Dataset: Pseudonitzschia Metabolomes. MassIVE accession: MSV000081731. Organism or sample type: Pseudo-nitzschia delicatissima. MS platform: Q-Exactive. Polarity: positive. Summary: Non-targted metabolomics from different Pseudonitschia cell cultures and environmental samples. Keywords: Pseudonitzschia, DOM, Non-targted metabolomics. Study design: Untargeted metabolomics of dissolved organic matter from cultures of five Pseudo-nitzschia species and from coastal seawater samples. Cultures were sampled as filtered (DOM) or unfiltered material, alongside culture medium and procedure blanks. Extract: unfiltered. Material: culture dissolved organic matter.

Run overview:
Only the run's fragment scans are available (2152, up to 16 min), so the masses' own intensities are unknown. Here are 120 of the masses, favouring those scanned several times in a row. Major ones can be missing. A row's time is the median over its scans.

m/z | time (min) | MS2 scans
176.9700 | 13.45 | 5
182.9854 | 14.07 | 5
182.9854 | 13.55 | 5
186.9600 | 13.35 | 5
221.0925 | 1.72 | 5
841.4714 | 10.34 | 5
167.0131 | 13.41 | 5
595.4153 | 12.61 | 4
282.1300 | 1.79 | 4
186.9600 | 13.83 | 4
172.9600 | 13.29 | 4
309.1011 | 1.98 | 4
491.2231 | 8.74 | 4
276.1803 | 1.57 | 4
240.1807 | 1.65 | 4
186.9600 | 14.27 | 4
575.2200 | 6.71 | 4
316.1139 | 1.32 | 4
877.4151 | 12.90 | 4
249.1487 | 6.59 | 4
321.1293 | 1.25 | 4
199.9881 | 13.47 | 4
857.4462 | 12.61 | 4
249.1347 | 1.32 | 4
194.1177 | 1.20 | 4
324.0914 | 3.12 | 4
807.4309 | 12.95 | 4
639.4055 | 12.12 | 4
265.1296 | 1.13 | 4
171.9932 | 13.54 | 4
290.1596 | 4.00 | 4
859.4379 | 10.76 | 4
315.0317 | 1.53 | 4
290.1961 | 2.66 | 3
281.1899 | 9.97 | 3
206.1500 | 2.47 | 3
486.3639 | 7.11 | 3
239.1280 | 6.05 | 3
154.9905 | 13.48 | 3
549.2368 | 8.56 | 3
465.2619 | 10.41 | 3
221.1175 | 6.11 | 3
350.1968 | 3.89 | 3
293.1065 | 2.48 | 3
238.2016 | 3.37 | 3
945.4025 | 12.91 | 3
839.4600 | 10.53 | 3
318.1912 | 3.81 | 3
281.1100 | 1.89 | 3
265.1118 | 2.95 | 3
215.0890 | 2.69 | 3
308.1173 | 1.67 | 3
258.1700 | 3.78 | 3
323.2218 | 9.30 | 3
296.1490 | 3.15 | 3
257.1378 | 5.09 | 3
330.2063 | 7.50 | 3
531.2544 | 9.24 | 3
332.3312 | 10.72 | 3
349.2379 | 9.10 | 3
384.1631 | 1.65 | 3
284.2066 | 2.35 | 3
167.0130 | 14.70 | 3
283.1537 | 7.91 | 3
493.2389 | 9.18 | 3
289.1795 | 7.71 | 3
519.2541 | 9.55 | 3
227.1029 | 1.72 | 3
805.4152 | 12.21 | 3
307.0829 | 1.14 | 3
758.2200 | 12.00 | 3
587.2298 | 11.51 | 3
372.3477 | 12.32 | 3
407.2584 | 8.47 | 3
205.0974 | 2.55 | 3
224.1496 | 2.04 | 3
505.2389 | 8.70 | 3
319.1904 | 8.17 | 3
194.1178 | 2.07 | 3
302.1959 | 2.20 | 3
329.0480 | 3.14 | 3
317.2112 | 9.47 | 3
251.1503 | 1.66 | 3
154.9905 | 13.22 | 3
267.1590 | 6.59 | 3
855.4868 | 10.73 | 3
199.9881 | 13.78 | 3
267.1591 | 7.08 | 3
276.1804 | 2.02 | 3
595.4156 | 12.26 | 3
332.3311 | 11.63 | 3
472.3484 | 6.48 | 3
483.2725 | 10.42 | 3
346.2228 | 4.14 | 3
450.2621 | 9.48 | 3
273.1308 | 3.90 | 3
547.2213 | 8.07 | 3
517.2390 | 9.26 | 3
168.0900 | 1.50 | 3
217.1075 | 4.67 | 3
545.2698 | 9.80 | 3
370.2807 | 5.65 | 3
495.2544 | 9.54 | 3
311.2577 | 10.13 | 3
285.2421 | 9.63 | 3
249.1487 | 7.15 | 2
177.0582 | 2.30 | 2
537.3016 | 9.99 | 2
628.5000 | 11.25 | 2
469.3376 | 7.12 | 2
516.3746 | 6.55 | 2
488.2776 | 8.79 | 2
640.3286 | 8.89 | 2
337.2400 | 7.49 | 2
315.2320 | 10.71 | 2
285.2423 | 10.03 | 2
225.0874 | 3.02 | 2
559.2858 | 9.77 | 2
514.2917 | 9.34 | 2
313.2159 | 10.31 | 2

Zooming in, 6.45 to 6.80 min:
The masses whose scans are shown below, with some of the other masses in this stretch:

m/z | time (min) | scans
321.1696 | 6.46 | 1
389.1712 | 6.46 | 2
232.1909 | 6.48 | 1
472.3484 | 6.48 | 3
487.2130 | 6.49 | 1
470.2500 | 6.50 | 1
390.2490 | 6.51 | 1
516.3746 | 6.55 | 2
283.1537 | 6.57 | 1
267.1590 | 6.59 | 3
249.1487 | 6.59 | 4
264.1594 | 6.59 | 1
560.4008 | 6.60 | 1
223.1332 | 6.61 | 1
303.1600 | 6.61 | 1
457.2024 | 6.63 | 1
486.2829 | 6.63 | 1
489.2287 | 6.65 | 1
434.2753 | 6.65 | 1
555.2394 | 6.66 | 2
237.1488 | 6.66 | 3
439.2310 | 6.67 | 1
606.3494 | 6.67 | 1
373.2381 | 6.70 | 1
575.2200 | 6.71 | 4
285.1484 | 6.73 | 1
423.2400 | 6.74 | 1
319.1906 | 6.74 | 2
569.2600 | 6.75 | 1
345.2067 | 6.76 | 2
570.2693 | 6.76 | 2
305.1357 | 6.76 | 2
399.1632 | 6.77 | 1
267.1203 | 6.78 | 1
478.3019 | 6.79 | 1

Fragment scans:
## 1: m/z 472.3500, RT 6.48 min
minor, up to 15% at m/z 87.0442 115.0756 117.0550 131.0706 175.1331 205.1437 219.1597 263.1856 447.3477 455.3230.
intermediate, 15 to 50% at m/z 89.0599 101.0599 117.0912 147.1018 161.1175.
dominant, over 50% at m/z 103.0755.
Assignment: C22H50NO9+; most likely C22H46O9 as [M+NH4]+. No structure assigned. Confidence 0.94.
Peak formulas, by exact mass:
87.0442 C4H7O2+
89.0599 C4H9O2+
101.0599 C5H9O2+
103.0755 C5H11O2+
115.0756 C6H11O2+
117.0550 C5H9O3+
117.0912 C6H13O2+
131.0706 C6H11O3+
147.1018 C7H15O3+
161.1175 C8H17O3+
175.1331 C9H19O3+
205.1437 C10H21O4+
219.1597 C11H23O4+
455.3230 C22H47O9+ (NH3 lost)

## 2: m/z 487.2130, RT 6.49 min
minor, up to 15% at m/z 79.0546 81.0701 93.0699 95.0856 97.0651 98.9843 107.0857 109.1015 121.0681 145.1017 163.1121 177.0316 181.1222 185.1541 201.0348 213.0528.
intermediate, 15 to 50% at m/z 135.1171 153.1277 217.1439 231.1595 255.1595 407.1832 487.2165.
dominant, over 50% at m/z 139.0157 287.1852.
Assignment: Small ions: 163.1121 C11H15O+, 153.1277 C10H17O+, 145.1017 C11H13+, 135.1171 C10H15+, 107.0857 C8H11+, 97.0651 C6H9O+, 93.0699 C7H9+, 81.0701 C6H9+, 79.0546 C6H7+. Ranked ion formulas (unconfirmed): C25H36NaO6S+ 0.22.

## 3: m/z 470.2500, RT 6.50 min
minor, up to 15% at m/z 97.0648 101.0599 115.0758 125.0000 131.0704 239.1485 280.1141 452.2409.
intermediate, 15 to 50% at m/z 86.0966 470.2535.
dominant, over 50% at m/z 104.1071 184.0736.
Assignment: A weak lead: LPC 12:1;O2, C20H40NO9P, [M+H]+. Confidence 0.53.
Peak formulas, by exact mass:
86.0966 C5H12N+
97.0648 C6H9O+
101.0599 C5H9O2+
104.1071 C5H14NO+
115.0758 C6H11O2+
125.0000 C2H6O4P+
131.0704 C6H11O3+
184.0736 C5H15NO4P+
239.1485 C10H23O6+
452.2409 C20H39NO8P+ (H2O lost)
470.2535 precursor

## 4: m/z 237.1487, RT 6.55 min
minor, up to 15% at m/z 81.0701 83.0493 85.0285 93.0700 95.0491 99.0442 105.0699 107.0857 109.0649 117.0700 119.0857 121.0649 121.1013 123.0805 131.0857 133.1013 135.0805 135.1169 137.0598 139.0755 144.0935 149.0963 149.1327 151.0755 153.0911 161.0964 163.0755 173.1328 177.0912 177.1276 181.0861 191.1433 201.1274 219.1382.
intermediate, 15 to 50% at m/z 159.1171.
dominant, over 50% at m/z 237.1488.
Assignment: C14H21O3+; most likely C14H20O3 as [M+H]+. No structure assigned. Confidence 0.90.
Peak formulas, by exact mass:
81.0701 C6H9+
83.0493 C5H7O+
85.0285 C4H5O2+
93.0700 C7H9+
95.0491 C6H7O+
99.0442 C5H7O2+
105.0699 C8H9+
107.0857 C8H11+
109.0649 C7H9O+
117.0700 C9H9+
119.0857 C9H11+
121.0649 C8H9O+
121.1013 C9H13+
123.0805 C8H11O+
131.0857 C10H11+
133.1013 C10H13+
135.0805 C9H11O+
135.1169 C10H15+
137.0598 C8H9O2+
139.0755 C8H11O2+ (C6H10O lost)
149.0963 C10H13O+ (C4H8O2 lost)
149.1327 C11H17+ (C3H4O3 lost)
151.0755 C9H11O2+ (C5H10O lost)
153.0911 C9H13O2+ (C5H8O lost)
159.1171 C12H15+ (C2H6O3 lost)
161.0964 C11H13O+ (C3H8O2 lost)
163.0755 C10H11O2+ (C4H10O lost)
173.1328 C13H17+ (CH2O2 + H2O lost)
177.0912 C11H13O2+ (C3H8O lost)
177.1276 C12H17O+ (C2H4O2 lost)
181.0861 C10H13O3+ (C4H8 lost)
191.1433 C13H19O+ (CH2O2 lost)
201.1274 C14H17O+ (2 H2O lost)
219.1382 C14H19O2+ (H2O lost)
237.1488 precursor

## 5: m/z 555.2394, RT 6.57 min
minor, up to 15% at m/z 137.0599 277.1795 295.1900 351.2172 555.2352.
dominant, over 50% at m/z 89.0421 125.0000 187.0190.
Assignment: Ranked ion formulas (unconfirmed): C26H44KO8S+ 0.11.

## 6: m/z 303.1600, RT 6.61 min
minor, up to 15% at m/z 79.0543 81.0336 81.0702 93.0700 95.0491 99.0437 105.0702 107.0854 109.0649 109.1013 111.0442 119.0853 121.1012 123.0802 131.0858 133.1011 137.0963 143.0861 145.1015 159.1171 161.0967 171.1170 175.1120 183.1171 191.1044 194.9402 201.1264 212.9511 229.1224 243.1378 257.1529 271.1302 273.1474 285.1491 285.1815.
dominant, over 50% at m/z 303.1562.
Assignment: Precursor loses H2O to 285.1491, C2H4O2 to 243.1378. Small ions: 171.1170 C13H15+, 159.1171 C12H15+, 145.1015 C11H13+, 143.0861 C11H11+, 137.0963 C9H13O+, 133.1011 C10H13+, 131.0858 C10H11+, 123.0802 C8H11O+, 121.1012 C9H13+, 119.0853 C9H11+, 111.0442 C6H7O2+, 109.1013 C8H13+, 109.0649 C7H9O+, 107.0854 C8H11+, 105.0702 C8H9+, 95.0491 C6H7O+, 93.0700 C7H9+, 81.0702 C6H9+, 81.0336 C5H5O+, 79.0543 C6H7+.

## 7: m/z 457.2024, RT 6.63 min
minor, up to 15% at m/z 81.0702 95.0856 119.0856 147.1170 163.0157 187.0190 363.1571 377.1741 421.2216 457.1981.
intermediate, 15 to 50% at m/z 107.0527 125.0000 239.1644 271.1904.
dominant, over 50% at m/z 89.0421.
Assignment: Small ions: 95.0856 C7H11+, 81.0702 C6H9+. Ranked ion formulas (unconfirmed): C24H34NaO5S+ 0.19.

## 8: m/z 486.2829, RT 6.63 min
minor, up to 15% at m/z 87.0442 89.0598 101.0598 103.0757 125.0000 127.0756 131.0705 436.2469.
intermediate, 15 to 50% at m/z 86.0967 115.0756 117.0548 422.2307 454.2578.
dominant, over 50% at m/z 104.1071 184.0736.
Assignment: Tentative composition C21H45NO9P+. Confidence 0.59.
Peak formulas, by exact mass:
86.0967 C5H12N+
87.0442 C4H7O2+
89.0598 C4H9O2+
101.0598 C5H9O2+
103.0757 C5H11O2+
104.1071 C5H14NO+
115.0756 C6H11O2+
117.0548 C5H9O3+
125.0000 C2H6O4P+
127.0756 C7H11O2+
131.0705 C6H11O3+
184.0736 C5H15NO4P+
422.2307 C19H37NO7P+
436.2469 C20H39NO7P+
454.2578 C20H41NO8P+ (CH4O lost)

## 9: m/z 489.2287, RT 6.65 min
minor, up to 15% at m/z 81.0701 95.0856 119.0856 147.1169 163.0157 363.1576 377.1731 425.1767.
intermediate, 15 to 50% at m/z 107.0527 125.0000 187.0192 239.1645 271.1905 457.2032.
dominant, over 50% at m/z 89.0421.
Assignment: Precursor loses CH4O to 457.2032. Small ions: 147.1169 C11H15+, 95.0856 C7H11+, 81.0701 C6H9+. Ranked ion formulas (unconfirmed): C25H38NaO6S+ 0.26.

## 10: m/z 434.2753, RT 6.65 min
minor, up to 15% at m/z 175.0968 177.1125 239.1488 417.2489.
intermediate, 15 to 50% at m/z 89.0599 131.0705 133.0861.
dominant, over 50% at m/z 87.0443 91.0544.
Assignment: [M+NH4]+ of C21H36O8, probably OCCOCCOCCOCCOCCOCCOCCOCc1ccccc1. Confidence 0.74. Likely class: Benzene and substituted derivatives.
Candidates for C21H36O8 [M+NH4]+, with the chance of each:
OCCOCCOCCOCCOCCOCCOCCOCc1ccccc1: 0.74
none of these: 0.26
Peak formulas, by exact mass:
87.0443 C4H7O2+
89.0599 C4H9O2+ (piece *CCOCCO)
91.0544 C7H7+ benzyl/tropylium
131.0705 C6H11O3+
133.0861 C6H13O3+ (piece *CCOCCOCCO)
175.0968 C8H15O4+
177.1125 C8H17O4+ (piece *CCOCCOCCOCCO)
239.1488 C10H23O6+ (piece *OCCOCCOCCOCCOCCO)
417.2489 C21H37O8+ (NH3 lost)

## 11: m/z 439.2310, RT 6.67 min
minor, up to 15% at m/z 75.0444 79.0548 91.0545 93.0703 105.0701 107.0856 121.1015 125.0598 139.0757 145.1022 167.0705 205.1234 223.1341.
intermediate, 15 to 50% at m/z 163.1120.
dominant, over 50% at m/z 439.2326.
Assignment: Elutes with scan 10, and together they fit one molecule, C21H36O8, as [M+NH4]+ there and [M+Na]+ here. Tentatively OCCOCCOCCOCCOCCOCCOCCOCc1ccccc1 (C21H36O8, [M+Na]+). Confidence 0.69. Likely class: Benzene and substituted derivatives. This ion alone may not settle the call.
Peak formulas, by exact mass:
75.0444 C3H7O2+
79.0548 C6H7+
91.0545 C7H7+
93.0703 C7H9+
105.0701 C8H9+
107.0856 C8H11+
121.1015 C9H13+
125.0598 C7H9O2+
139.0757 C8H11O2+
145.1022 C11H13+
163.1120 C11H15O+
167.0705 C9H11O3+
205.1234 C13H17O2+
223.1341 C13H19O3+
439.2326 precursor

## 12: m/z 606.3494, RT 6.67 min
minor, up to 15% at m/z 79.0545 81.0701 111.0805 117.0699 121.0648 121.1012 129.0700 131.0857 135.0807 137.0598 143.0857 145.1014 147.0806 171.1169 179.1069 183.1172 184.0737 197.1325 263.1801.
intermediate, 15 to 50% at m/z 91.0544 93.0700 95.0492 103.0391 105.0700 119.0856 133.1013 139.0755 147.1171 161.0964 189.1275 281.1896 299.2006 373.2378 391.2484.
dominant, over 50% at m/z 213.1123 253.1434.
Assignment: Small ions: 171.1169 C13H15+, 147.1171 C11H15+, 145.1014 C11H13+, 143.0857 C11H11+, 135.0807 C9H11O+, 133.1013 C10H13+, 131.0857 C10H11+, 129.0700 C10H9+, 121.1012 C9H13+, 121.0648 C8H9O+, 119.0856 C9H11+, 117.0699 C9H9+, 111.0805 C7H11O+, 105.0700 C8H9+, 103.0391 C4H7O3+, 95.0492 C6H7O+, 93.0700 C7H9+, 91.0544 C7H7+, 81.0701 C6H9+, 79.0545 C6H7+.

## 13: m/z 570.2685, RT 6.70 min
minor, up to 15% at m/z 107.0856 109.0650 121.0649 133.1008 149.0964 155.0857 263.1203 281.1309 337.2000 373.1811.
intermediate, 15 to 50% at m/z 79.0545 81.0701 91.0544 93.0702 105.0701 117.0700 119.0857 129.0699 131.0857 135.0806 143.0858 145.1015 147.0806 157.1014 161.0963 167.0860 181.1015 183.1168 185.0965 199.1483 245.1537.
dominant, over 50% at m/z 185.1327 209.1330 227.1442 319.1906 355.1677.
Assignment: Small ions: 157.1014 C12H13+, 155.0857 C12H11+, 149.0964 C10H13O+, 145.1015 C11H13+, 143.0858 C11H11+, 135.0806 C9H11O+, 133.1008 C10H13+, 131.0857 C10H11+, 129.0699 C10H9+, 121.0649 C8H9O+, 119.0857 C9H11+, 117.0700 C9H9+, 109.0650 C7H9O+, 107.0856 C8H11+, 105.0701 C8H9+, 93.0702 C7H9+, 91.0544 C7H7+, 81.0701 C6H9+, 79.0545 C6H7+.

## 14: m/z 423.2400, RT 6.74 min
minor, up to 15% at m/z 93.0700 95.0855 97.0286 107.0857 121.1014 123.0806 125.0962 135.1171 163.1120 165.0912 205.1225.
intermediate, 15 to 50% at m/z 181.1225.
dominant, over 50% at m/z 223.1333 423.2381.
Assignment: Small ions: 163.1120 C11H15O+, 125.0962 C8H13O+, 107.0857 C8H11+, 97.0286 C5H5O2+, 95.0855 C7H11+. Ranked ion formulas (unconfirmed): C24H31N4O3+ 0.32.

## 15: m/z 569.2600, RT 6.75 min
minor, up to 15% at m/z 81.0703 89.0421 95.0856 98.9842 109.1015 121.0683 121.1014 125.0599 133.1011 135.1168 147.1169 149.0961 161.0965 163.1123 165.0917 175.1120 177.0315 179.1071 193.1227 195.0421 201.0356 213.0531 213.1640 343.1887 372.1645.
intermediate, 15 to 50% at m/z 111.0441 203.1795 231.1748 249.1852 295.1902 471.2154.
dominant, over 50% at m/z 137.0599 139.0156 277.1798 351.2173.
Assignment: Small ions: 149.0961 C10H13O+, 147.1169 C11H15+, 135.1168 C10H15+, 133.1011 C10H13+, 121.1014 C9H13+, 111.0441 C6H7O2+, 81.0703 C6H9+.

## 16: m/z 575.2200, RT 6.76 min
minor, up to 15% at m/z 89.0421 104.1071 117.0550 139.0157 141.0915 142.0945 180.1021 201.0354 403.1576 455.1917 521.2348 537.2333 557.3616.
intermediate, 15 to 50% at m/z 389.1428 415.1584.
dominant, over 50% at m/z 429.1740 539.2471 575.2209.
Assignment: Small ions: 141.0915 C8H13O2+, 117.0550 C5H9O3+.

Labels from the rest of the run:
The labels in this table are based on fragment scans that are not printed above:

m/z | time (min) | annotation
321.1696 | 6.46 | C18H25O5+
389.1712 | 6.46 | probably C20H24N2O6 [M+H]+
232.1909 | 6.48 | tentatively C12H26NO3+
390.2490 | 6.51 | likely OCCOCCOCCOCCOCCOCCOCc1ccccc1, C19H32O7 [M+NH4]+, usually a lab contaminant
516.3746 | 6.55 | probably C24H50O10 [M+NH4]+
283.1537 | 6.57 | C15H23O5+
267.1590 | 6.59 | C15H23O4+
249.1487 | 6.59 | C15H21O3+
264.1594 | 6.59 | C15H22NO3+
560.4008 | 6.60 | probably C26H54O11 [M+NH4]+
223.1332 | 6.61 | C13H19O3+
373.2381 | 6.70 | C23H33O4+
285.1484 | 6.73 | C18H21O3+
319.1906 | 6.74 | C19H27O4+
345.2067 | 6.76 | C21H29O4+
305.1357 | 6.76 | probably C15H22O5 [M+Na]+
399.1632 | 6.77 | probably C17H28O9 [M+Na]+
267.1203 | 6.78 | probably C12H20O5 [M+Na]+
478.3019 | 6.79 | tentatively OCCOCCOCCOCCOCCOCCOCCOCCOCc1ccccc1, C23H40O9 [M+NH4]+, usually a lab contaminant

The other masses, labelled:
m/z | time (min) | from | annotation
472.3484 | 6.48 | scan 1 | probably C22H46O9 [M+NH4]+
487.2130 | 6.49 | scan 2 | unlabelled
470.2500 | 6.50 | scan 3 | tentatively LPC 12:1;O2, C20H40NO9P [M+H]+
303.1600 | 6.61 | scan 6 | unlabelled
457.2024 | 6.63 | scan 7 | unlabelled
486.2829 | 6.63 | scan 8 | tentatively C21H45NO9P+
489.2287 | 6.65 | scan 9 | unlabelled
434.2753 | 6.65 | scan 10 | likely OCCOCCOCCOCCOCCOCCOCCOCc1ccccc1, C21H36O8 [M+NH4]+, usually a lab contaminant
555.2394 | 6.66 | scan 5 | unlabelled
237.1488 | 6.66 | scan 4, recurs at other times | probably C14H20O3 [M+H]+ (perhaps background, or a peak's tail)
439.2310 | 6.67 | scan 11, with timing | probably [M+Na]+ of the molecule that gives 434.2753 (likely OCCOCCOCCOCCOCCOCCOCCOCc1ccccc1), usually a lab contaminant
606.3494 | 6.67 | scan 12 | unlabelled
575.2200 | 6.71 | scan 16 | unlabelled
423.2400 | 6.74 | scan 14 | unlabelled
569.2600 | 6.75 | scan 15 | unlabelled
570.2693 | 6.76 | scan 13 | unlabelled

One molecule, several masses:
- At 6.65 min, 2 masses probably come from one molecule, likely OCCOCCOCCOCCOCCOCCOCCOCc1ccccc1 (C21H36O8), usually a lab contaminant: 434.2753 [M+NH4]+ and 439.2310 [M+Na]+.